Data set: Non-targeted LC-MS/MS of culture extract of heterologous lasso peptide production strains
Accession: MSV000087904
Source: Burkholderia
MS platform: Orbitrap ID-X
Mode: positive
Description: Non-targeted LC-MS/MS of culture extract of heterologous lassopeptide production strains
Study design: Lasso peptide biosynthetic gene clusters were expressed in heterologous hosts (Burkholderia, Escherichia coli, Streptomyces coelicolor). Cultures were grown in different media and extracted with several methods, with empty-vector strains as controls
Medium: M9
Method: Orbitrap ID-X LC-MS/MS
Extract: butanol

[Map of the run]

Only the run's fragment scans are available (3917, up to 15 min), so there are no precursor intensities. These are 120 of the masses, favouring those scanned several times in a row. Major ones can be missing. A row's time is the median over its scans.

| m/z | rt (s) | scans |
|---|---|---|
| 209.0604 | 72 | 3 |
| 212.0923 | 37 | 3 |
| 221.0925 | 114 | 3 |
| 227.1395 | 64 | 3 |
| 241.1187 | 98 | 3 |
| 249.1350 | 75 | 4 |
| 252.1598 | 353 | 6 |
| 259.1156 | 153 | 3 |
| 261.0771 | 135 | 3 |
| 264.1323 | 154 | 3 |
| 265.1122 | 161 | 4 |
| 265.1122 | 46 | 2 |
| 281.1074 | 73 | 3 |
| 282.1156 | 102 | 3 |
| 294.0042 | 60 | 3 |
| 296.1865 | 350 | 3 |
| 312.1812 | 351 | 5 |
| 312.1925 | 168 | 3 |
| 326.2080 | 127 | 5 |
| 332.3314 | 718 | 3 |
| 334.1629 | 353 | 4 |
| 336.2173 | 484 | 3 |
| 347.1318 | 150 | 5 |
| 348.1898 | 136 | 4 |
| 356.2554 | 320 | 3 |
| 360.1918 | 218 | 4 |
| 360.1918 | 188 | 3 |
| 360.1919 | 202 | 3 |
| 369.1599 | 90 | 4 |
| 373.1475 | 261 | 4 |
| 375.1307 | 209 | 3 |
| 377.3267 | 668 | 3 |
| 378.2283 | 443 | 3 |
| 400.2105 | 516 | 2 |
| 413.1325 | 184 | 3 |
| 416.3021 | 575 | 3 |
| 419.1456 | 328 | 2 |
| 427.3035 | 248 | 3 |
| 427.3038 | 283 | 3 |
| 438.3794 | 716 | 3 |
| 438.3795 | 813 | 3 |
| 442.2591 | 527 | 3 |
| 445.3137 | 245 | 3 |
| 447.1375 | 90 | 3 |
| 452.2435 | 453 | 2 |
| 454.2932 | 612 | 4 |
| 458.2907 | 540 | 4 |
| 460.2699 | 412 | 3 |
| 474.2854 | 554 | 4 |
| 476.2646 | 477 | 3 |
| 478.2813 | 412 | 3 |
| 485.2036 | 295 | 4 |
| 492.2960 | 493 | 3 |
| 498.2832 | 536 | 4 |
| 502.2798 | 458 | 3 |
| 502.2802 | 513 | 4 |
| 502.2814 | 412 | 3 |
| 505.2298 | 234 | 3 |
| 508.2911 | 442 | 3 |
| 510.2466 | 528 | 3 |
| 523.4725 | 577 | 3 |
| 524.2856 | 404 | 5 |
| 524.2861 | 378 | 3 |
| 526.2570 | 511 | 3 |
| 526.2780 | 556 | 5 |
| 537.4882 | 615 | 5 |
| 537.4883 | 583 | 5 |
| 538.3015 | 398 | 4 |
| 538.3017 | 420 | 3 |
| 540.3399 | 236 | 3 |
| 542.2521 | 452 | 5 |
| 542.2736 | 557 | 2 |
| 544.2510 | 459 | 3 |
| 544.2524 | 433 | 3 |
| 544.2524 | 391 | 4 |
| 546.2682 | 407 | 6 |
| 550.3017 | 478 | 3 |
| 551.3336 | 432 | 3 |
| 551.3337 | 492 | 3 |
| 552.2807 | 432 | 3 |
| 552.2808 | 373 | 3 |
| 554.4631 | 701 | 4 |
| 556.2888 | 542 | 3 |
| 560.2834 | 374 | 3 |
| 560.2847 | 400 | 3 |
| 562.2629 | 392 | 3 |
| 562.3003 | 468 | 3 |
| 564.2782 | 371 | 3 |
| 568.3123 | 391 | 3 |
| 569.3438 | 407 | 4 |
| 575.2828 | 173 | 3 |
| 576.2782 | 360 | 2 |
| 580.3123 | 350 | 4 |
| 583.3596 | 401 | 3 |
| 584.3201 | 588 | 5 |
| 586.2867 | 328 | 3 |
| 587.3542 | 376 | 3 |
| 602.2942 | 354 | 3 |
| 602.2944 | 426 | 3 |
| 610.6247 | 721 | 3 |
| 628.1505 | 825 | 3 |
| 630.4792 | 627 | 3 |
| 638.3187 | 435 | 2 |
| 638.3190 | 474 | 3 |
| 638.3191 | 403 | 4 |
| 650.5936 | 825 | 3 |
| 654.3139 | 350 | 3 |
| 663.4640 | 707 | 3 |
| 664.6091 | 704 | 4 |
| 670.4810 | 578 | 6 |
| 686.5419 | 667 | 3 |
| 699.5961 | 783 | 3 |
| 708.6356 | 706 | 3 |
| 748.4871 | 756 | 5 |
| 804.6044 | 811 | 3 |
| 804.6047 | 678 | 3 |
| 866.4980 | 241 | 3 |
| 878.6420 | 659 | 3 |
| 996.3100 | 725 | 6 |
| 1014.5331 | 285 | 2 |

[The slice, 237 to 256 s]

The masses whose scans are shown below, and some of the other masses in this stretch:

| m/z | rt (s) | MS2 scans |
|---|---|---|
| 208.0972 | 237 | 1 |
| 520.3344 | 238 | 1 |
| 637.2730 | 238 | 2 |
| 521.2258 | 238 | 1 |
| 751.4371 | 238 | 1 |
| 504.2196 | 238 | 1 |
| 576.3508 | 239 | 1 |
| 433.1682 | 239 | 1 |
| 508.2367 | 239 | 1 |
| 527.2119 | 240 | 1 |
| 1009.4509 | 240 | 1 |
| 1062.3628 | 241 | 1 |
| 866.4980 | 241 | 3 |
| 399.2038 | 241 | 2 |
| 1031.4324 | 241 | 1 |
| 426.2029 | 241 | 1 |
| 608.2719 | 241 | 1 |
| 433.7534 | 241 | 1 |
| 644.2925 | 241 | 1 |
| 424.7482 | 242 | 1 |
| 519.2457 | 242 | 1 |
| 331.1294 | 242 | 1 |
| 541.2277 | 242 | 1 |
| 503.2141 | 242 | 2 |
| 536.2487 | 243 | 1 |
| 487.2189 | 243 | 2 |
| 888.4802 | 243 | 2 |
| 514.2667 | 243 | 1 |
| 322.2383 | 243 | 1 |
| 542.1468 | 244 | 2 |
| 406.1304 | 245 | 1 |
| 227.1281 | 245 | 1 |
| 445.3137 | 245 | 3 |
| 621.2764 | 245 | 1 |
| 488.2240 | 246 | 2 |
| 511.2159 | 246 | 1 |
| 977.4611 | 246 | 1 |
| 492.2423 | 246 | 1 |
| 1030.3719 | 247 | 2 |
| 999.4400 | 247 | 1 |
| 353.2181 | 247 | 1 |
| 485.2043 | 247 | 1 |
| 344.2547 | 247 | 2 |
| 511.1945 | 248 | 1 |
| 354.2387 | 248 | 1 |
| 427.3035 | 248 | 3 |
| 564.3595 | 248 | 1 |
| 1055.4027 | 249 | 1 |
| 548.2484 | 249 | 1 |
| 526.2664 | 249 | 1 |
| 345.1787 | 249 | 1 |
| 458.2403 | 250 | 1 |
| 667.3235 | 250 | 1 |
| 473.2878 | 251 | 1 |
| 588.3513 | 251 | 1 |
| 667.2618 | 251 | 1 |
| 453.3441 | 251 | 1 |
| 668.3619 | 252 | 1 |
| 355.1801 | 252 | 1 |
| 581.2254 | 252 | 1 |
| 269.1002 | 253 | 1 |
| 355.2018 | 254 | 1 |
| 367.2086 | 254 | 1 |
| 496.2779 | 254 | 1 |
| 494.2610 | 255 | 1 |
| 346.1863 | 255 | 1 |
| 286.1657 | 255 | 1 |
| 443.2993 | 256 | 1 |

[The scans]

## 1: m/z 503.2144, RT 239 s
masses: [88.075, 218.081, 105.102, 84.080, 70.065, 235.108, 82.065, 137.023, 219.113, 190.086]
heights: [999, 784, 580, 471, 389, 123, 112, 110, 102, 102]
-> By mass alone: 105.102 C4H13N2O+, 88.075 C4H10NO+, 84.080 C5H10N+, 82.065 C5H8N+, 70.065 C4H8N+. Often a marker: 84.080 (lysine or pipecolate immonium), 70.065 (proline immonium); isomers are possible. Formula candidates: C24H31N4O8+ 0.28.

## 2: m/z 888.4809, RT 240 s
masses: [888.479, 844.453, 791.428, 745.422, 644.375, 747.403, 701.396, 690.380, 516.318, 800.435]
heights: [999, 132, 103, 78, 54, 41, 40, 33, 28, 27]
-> C40H67N9NaO12+; most likely C40H67N9O12 as [M+Na]+. No structure assigned. Another ion of the same compound would help confirm this. Confidence 0.88.

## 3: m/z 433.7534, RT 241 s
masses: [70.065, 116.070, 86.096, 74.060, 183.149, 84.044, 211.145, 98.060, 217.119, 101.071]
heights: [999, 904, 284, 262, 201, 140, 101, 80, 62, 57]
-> By mass alone: 116.070 C5H10NO2+, 101.071 C4H9N2O+, 98.060 C5H8NO+, 86.096 C5H12N+, 84.044 C4H6NO+, 74.060 C3H8NO+, 70.065 C4H8N+. Often a marker: 86.096 (leucine or isoleucine immonium), 70.065 (proline immonium); isomers are possible.

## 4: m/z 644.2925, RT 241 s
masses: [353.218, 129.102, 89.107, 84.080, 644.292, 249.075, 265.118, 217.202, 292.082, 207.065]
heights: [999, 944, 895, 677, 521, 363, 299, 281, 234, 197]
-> By mass alone: 89.107 C4H13N2+, 84.080 C5H10N+. Often a marker: 84.080 (lysine or pipecolate immonium); isomers are possible.

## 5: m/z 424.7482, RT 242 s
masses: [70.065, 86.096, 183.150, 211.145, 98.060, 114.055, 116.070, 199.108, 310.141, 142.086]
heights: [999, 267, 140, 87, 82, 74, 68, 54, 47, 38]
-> By mass alone: 116.070 C5H10NO2+, 114.055 C5H8NO2+, 98.060 C5H8NO+, 86.096 C5H12N+, 70.065 C4H8N+. Often a marker: 86.096 (leucine or isoleucine immonium), 70.065 (proline immonium); isomers are possible.

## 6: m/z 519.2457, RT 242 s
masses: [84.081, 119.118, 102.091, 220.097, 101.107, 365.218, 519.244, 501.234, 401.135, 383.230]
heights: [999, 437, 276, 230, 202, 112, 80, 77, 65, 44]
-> By mass alone: 119.118 C5H15N2O+, 102.091 C5H12NO+, 101.107 C5H13N2+, 84.081 C5H10N+. Often a marker: 84.081 (lysine or pipecolate immonium); isomers are possible. Formula candidates: C25H35N4O8+ 0.31.

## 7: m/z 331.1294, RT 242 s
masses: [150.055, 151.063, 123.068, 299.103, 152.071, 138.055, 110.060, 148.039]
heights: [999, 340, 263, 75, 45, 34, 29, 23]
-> Ion C17H19N2O5+; neutral C17H18N2O5, RDBE 10; structure open.
Peaks:
299.103 = C16H15N2O4+ (CH4O lost)
152.071 = C8H10NO2+
151.063 = C8H9NO2+•
150.055 = C8H8NO2+
123.068 = C7H9NO+•

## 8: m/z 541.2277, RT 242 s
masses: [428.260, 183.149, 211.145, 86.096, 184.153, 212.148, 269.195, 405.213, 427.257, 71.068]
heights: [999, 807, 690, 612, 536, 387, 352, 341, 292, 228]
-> By mass alone: 86.096 C5H12N+. Often a marker: 86.096 (leucine or isoleucine immonium); isomers are possible.

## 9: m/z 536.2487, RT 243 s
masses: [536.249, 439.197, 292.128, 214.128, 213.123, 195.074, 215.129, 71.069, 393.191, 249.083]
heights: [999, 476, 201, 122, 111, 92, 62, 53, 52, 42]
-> C26H35N5NaO6+; most likely C26H35N5O6 as [M+Na]+. No structure assigned. Another ion of the same compound would help confirm this. Confidence 0.93.
Peaks:
536.249 = C26H35N5NaO6+ precursor
249.083 = C7H13N4O6+
215.129 = C12H15N4+
214.128 = C6H17N5NaO2+
213.123 = C10H17N2O3+
195.074 = C7H12N2NaO3+

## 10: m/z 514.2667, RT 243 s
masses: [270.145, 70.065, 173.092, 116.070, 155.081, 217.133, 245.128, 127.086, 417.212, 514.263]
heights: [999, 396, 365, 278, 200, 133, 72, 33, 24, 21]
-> Elutes with scan 9, and the two masses fit one molecule, C26H35N5O6, as [M+Na]+ there and [M+H]+ here. The ion is then C26H36N5O6+.
Peaks:
514.263 = C26H36N5O6+ precursor
270.145 = C12H20N3O4+
245.128 = C14H17N2O2+
217.133 = C13H17N2O+
173.092 = C7H13N2O3+
155.081 = C7H11N2O2+
116.070 = C5H10NO2+
70.065 = C4H8N+

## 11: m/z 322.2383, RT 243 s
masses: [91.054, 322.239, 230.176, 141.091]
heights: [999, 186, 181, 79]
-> Composition C19H32NO3+; not identified further. Confidence 0.99.
Peaks:
322.239 = C19H32NO3+ precursor
141.091 = C8H13O2+
91.054 = C7H7+

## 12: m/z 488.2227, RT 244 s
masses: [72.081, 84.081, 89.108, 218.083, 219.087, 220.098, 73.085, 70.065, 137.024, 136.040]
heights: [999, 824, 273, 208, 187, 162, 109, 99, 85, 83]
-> C24H31N4O7+; most likely C24H30N4O7 as [M+H]+. No structure assigned. The selected precursor is its M+1 isotope peak. Confidence 0.84.

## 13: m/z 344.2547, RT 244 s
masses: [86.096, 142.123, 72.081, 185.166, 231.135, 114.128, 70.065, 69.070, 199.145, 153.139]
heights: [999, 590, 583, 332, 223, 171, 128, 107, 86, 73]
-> C17H34N3O4+; most likely C17H33N3O4 as [M+H]+. No structure assigned. Confidence 0.92.
Peaks:
185.166 = C10H21N2O+
153.139 = C9H17N2+
142.123 = C8H16NO+
114.128 = C7H16N+
86.096 = C5H12N+
72.081 = C4H10N+
70.065 = C4H8N+
69.070 = C5H9+

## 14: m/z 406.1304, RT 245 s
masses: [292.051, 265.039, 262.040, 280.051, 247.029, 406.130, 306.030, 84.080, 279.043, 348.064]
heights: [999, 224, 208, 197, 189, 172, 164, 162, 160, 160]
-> By mass alone: 84.080 C5H10N+. Often a marker: 84.080 (lysine or pipecolate immonium); isomers are possible.

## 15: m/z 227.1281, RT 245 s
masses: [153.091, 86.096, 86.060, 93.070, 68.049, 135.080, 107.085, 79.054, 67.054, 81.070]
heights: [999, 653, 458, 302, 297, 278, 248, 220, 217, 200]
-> Neutral losses: C6H10O4 to 81.070. By mass alone: 135.080 C9H11O+, 107.085 C8H11+, 93.070 C7H9+, 86.096 C5H12N+, 81.070 C6H9+, 79.054 C6H7+, 68.049 C4H6N+, 67.054 C5H7+. Often a marker: 86.096 (leucine or isoleucine immonium); isomers are possible.

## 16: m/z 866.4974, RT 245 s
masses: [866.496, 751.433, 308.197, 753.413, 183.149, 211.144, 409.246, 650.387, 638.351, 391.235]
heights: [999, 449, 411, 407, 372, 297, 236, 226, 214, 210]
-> Comes out with scan 2, and together they fit one molecule, C40H67N9O12, as [M+Na]+ there and [M+H]+ here. Tentatively CCC(C)C(N)C(=O)N1CCCC1C(=O)N1CCCC1C(=O)NC(CC(C)C)C(=O)NC(C(=O)NC(CCC(N)=O)C(=O)NC(C(=O)N1CCCC1C(=O)O)C(C)O)C(C)O or a related isomer (C40H67N9O12, [M+H]+). Confidence 0.51.
Possible structures for C40H67N9O12 [M+H]+ (probability):
CCC(C)C(N)C(=O)N1CCCC1C(=O)N1CCCC1C(=O)NC(CC(C)C)C(=O)NC(C(=O)NC(CCC(N)=O)C(=O)NC(C(=O)N1CCCC1C(=O)O)C(C)O)C(C)O 0.12
other 0.88
Peaks:
866.496 = C40H68N9O12+ precursor
753.413 = C34H57N8O11+
751.433 = C35H59N8O10+
308.197 = C16H26N3O3+
211.144 = C11H19N2O2+
183.149 = C10H19N2O+

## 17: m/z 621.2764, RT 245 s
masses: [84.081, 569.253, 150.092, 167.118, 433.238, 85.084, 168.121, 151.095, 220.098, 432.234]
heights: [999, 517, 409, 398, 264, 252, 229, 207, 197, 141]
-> By mass alone: 167.118 C9H15N2O+, 150.092 C9H12NO+, 84.081 C5H10N+. Often a marker: 84.081 (lysine or pipecolate immonium); isomers are possible.

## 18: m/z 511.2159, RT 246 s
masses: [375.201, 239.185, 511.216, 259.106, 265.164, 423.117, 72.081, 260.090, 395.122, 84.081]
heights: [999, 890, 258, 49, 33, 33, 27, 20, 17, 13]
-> C24H32N4NaO7+; most likely C24H32N4O7 as [M+Na]+. No structure assigned. Confidence 0.97.
Possible structures for C24H32N4O7 [M+Na]+ (probability):
Cepaciachelin, NCCCCNC(=O)C(CCCCNC(=O)c1cccc(O)c1O)NC(=O)c1cccc(O)c1O 0.43
other 0.57
Peaks:
511.216 = C24H32N4NaO7+ precursor
259.106 = C12H16N2NaO3+
239.185 = C10H24N4NaO+

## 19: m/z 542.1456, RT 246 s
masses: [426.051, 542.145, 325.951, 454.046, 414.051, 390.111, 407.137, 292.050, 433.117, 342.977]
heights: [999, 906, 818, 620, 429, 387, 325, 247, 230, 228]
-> Unknown.

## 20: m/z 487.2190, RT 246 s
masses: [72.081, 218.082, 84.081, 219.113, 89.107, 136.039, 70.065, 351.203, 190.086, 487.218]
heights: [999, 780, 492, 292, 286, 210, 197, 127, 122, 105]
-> C24H31N4O7+; most likely C24H30N4O7 as [M+H]+. No structure assigned. Confidence 0.95.
Peaks:
487.218 = C24H31N4O7+ precursor
351.203 = C17H27N4O4+
219.113 = C12H15N2O2+
218.082 = C12H12NO3+
190.086 = C11H12NO2+
136.039 = C7H6NO2+
89.107 = C4H13N2+
84.081 = C5H10N+
72.081 = C4H10N+
70.065 = C4H8N+

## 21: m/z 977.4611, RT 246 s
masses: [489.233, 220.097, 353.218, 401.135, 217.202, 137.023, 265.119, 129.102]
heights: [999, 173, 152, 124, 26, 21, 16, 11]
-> Appears at about the same time as scan 18, and the two masses fit one molecule, C24H32N4O7, as [M+Na]+ there and [2M+H]+ here. The ion is then C48H65N8O14+.
Peaks:
220.097 = C12H14NO3+

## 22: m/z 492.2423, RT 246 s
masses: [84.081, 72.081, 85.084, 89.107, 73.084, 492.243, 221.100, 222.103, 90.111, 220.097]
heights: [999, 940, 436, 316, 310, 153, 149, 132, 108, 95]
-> By mass alone: 89.107 C4H13N2+, 84.081 C5H10N+, 72.081 C4H10N+. Often a marker: 84.081 (lysine or pipecolate immonium); isomers are possible.

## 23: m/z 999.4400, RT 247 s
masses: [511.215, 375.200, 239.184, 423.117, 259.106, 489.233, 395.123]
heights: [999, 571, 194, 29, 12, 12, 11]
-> Appears at about the same time as scan 18, and the two masses fit one molecule, C24H32N4O7, as [M+Na]+ there and [2M+Na]+ here. So this ion is probably C48H64N8NaO14+.
Peaks:
239.184 = C10H24N4NaO+

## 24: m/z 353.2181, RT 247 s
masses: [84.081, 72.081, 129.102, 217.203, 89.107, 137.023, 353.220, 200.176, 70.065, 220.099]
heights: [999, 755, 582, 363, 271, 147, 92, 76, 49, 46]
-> C17H29N4O4+; most likely C17H28N4O4 as [M+H]+. No structure assigned. Confidence 0.99.
Possible structures for C17H28N4O4 [M+H]+ (probability):
NCCCCNC(=O)C(N)CCCCNC(=O)c1cccc(O)c1O (in silico) 0.13
other 0.87
Peaks:
353.220 = C17H29N4O4+ precursor
217.203 = C10H25N4O+
200.176 = C10H22N3O+
137.023 = C7H5O3+
129.102 = C6H13N2O+
89.107 = C4H13N2+
84.081 = C5H10N+
72.081 = C4H10N+
70.065 = C4H8N+

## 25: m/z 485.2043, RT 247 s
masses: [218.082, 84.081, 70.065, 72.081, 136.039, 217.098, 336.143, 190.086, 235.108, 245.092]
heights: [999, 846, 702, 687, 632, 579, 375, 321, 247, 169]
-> By mass alone: 84.081 C5H10N+, 72.081 C4H10N+, 70.065 C4H8N+. Often a marker: 84.081 (lysine or pipecolate immonium), 70.065 (proline immonium); isomers are possible.

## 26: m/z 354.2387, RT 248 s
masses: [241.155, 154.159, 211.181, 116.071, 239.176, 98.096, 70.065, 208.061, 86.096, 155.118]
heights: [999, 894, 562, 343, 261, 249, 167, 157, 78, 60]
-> C18H32N3O4+; most likely C18H31N3O4 as [M+H]+. No structure assigned. Confidence 0.96.
Peaks:
241.155 = C12H21N2O3+
239.176 = C13H23N2O2+
211.181 = C12H23N2O+
155.118 = C8H15N2O+
154.159 = C10H20N+
116.071 = C5H10NO2+
98.096 = C6H12N+
86.096 = C5H12N+
70.065 = C4H8N+

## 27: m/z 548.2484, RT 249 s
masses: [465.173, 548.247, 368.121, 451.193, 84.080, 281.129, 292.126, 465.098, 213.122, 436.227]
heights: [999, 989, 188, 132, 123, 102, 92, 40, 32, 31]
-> By mass alone: 84.080 C5H10N+.

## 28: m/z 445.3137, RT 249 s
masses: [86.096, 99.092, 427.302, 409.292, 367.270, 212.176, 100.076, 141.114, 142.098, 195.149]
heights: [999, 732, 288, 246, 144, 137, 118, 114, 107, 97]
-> C20H41N6O5+; most likely C20H40N6O5 as [M+H]+. No structure assigned. Confidence 0.98.
Peaks:
427.302 = C20H39N6O4+ (H2O lost)
409.292 = C20H37N6O3+ (2 H2O lost)
367.270 = C19H35N4O3+ (CH6N2O2 lost)
212.176 = C11H22N3O+
195.149 = C11H19N2O+
142.098 = C6H12N3O+
141.114 = C6H13N4+
100.076 = C5H10NO+
99.092 = C5H11N2+
86.096 = C5H12N+

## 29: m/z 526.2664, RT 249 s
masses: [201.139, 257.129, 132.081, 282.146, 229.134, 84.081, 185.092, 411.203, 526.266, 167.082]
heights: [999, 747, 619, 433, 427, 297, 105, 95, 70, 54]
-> By mass alone: 167.082 C8H11N2O2+, 132.081 C9H10N+, 84.081 C5H10N+. Often a marker: 84.081 (lysine or pipecolate immonium); isomers are possible. Formula candidates: C27H36N5O6+ 0.10.

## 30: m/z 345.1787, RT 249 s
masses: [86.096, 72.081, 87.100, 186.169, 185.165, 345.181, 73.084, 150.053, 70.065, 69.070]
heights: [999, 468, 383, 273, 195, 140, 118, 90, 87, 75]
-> By mass alone: 86.096 C5H12N+, 72.081 C4H10N+, 70.065 C4H8N+, 69.070 C5H9+. Often a marker: 86.096 (leucine or isoleucine immonium); isomers are possible.

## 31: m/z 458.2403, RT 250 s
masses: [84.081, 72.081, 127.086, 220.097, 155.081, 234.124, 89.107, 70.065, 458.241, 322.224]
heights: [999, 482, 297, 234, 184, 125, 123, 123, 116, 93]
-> C23H32N5O5+; most likely C23H31N5O5 as [M+H]+. No structure assigned. Confidence 0.95.
Possible structures for C23H31N5O5 [M+H]+ (probability):
NCCCCNC(=O)C(CCCCNC(=O)c1cccc(O)c1O)NC(=O)c1cccnc1 (in silico) 0.17
other 0.83
Peaks:
458.241 = C23H32N5O5+ precursor
322.224 = C16H28N5O2+
234.124 = C12H16N3O2+
220.097 = C12H14NO3+
155.081 = C7H11N2O2+
127.086 = C6H11N2O+
89.107 = C4H13N2+
84.081 = C5H10N+
72.081 = C4H10N+
70.065 = C4H8N+

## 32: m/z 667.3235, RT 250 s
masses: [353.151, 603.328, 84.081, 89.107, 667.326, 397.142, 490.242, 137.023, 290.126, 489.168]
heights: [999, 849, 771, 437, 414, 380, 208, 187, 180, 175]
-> By mass alone: 89.107 C4H13N2+, 84.081 C5H10N+. Often a marker: 84.081 (lysine or pipecolate immonium); isomers are possible.

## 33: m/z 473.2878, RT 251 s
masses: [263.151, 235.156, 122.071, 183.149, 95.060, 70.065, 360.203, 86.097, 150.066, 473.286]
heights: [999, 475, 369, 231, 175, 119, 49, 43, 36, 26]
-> By mass alone: 122.071 C6H8N3+, 95.060 C5H7N2+, 70.065 C4H8N+. Formula candidates: C24H37N6O4+ 0.15.

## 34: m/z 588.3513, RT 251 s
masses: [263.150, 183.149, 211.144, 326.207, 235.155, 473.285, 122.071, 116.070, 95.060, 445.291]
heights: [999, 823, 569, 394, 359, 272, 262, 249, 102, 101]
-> Tentative composition C29H46N7O6+. Confidence 0.72.
Peaks:
473.285 = C24H37N6O4+
445.291 = C23H37N6O3+
326.207 = C16H28N3O4+
235.155 = C12H19N4O+
211.144 = C11H19N2O2+
183.149 = C10H19N2O+
122.071 = C6H8N3+
116.070 = C5H10NO2+
95.060 = C5H7N2+

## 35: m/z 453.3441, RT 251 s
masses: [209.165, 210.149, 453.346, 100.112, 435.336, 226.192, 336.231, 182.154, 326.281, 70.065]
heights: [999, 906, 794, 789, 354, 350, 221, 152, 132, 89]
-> Composition C24H45N4O4+; not identified further. Confidence 1.00. Class: Lactams.
Peaks:
453.346 = C24H45N4O4+ precursor
326.281 = C18H36N3O2+
226.192 = C12H24N3O+
210.149 = C12H20NO2+
209.165 = C12H21N2O+
182.154 = C11H20NO+
100.112 = C6H14N+
70.065 = C4H8N+

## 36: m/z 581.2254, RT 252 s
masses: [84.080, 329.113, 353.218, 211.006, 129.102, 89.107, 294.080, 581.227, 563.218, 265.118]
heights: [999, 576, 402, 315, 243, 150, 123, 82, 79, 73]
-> Formula candidates: C27H30FN8O6+ 0.80; C27H32F3N4O7+ 0.11; C27H35F2N4O6S+ 0.08. The first would be C27H29FN8O6 as [M+H]+. Assuming C27H30FN8O6+: assigned ions: 563.218 C27H28FN8O5+, 129.102 C6H13N2O+, 89.107 C4H13N2+, 84.080 C5H10N+.

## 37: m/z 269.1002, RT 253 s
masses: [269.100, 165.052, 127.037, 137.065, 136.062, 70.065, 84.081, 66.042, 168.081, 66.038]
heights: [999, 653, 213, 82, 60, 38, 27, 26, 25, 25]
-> Tentative composition C11H18NaO6+. Confidence 0.69.
Peaks:
269.100 = C11H18NaO6+ precursor
165.052 = C7H10NaO3+
127.037 = C4H8NaO3+

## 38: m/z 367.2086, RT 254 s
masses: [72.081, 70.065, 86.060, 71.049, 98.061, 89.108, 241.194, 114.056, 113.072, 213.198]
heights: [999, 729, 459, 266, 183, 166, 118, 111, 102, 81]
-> By mass alone: 98.061 C5H8NO+, 89.108 C4H13N2+, 86.060 C4H8NO+, 72.081 C4H10N+, 71.049 C4H7O+, 70.065 C4H8N+. Often a marker: 70.065 (proline immonium); isomers are possible. Formula candidates: C15H31N2O8+ 0.29.

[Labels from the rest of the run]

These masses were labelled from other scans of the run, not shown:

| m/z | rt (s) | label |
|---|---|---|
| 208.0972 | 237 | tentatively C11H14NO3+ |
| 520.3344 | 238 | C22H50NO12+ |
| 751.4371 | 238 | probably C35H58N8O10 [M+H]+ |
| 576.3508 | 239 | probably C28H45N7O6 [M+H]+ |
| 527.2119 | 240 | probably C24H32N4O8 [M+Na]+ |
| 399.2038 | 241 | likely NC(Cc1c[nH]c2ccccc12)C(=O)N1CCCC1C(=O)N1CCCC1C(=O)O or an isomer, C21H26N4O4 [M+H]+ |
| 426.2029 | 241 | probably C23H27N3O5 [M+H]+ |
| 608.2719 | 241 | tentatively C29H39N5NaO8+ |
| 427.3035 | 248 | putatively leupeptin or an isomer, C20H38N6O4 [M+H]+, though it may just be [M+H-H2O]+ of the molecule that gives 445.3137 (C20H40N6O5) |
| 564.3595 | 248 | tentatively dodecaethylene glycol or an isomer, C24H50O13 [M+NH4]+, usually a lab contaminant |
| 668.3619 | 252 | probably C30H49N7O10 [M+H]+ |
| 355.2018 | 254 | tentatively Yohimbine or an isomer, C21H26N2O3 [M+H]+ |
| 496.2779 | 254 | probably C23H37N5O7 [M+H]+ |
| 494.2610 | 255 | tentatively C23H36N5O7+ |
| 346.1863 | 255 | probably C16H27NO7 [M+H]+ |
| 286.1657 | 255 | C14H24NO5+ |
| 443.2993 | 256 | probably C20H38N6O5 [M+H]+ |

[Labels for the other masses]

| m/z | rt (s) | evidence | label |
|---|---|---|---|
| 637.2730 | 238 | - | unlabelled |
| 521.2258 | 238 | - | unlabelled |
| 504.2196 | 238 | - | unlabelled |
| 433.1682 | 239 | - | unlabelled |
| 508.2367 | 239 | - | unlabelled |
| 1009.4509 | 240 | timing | probably [2M+H]+ of the molecule that gives 527.2119 (C24H32N4O8) |
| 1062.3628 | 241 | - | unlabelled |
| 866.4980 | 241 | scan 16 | tentatively CCC(C)C(N)C(=O)N1CCCC1C(=O)N1CCCC1C(=O)NC(CC(C)C)C(=O)NC(C(=O)NC(CCC(N)=O)C(=O)NC(C(=O)N1CCCC1C(=O)O)C(C)O)C(C)O or an isomer, C40H67N9O12 [M+H]+ |
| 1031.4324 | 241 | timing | probably [2M+Na]+ of the molecule that gives 527.2119 (C24H32N4O8) |
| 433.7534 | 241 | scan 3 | unlabelled |
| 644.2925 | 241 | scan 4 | unlabelled |
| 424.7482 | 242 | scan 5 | unlabelled |
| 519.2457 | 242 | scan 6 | unlabelled |
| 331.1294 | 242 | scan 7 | C17H19N2O5+ |
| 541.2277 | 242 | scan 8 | unlabelled |
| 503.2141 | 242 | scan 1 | unlabelled |
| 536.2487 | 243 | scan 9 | probably C26H35N5O6 [M+Na]+ |
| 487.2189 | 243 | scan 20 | probably C24H30N4O7 [M+H]+ |
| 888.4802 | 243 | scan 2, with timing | probably [M+Na]+ of the molecule that gives 866.4980 (C40H67N9O12) |
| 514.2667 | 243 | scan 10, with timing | probably [M+H]+ of the molecule that gives 536.2487 (C26H35N5O6) |
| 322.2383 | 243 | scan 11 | C19H32NO3+ |
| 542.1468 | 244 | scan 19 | unlabelled |
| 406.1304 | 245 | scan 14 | unlabelled |
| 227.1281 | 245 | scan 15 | unlabelled |
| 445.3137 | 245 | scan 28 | probably C20H40N6O5 [M+H]+ |
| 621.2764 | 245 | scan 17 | unlabelled |
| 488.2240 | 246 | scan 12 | perhaps an isotope peak of C24H31N4O7+ |
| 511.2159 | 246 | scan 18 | probably C24H32N4O7 [M+Na]+ |
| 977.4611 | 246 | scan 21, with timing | probably [2M+H]+ of the molecule that gives 511.2159 (C24H32N4O7) |
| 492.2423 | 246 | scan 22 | unlabelled |
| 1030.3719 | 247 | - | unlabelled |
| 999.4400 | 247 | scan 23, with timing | probably [2M+Na]+ of the molecule that gives 511.2159 (C24H32N4O7) |
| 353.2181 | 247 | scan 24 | probably C17H28N4O4 [M+H]+ |
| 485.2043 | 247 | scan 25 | unlabelled |
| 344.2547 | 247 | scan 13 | probably C17H33N3O4 [M+H]+ |
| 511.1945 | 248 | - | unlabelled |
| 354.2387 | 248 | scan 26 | probably C18H31N3O4 [M+H]+ |
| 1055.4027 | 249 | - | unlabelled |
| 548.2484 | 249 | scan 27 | unlabelled |
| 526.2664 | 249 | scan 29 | unlabelled |
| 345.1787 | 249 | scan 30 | unlabelled |
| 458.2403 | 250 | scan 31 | probably C23H31N5O5 [M+H]+ |
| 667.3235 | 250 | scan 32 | unlabelled |
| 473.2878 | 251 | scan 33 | unlabelled |
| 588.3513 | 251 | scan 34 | tentatively C29H46N7O6+ |
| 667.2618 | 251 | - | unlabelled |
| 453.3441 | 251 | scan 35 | C24H45N4O4+ |
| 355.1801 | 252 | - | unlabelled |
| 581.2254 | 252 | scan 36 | unlabelled |
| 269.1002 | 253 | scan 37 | tentatively C11H18NaO6+ |
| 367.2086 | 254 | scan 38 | unlabelled |

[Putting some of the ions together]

- At 240 s, 3 masses probably come from one molecule, C24H32N4O8: 527.2119 [M+Na]+, 1009.4509 [2M+H]+ and 1031.4324 [2M+Na]+.
- At 241 s, 2 masses probably come from one molecule, tentatively CCC(C)C(N)C(=O)N1CCCC1C(=O)N1CCCC1C(=O)NC(CC(C)C)C(=O)NC(C(=O)NC(CCC(N)=O)C(=O)NC(C(=O)N1CCCC1C(=O)O)C(C)O)C(C)O or an isomer (C40H67N9O12): 866.4980 [M+H]+ and 888.4802 [M+Na]+.
- At 243 s, 2 masses probably come from one molecule, C26H35N5O6: 536.2487 [M+Na]+ and 514.2667 [M+H]+.
- At 246 s, 3 masses probably come from one molecule, C24H32N4O7: 511.2159 [M+Na]+, 977.4611 [2M+H]+ and 999.4400 [2M+Na]+.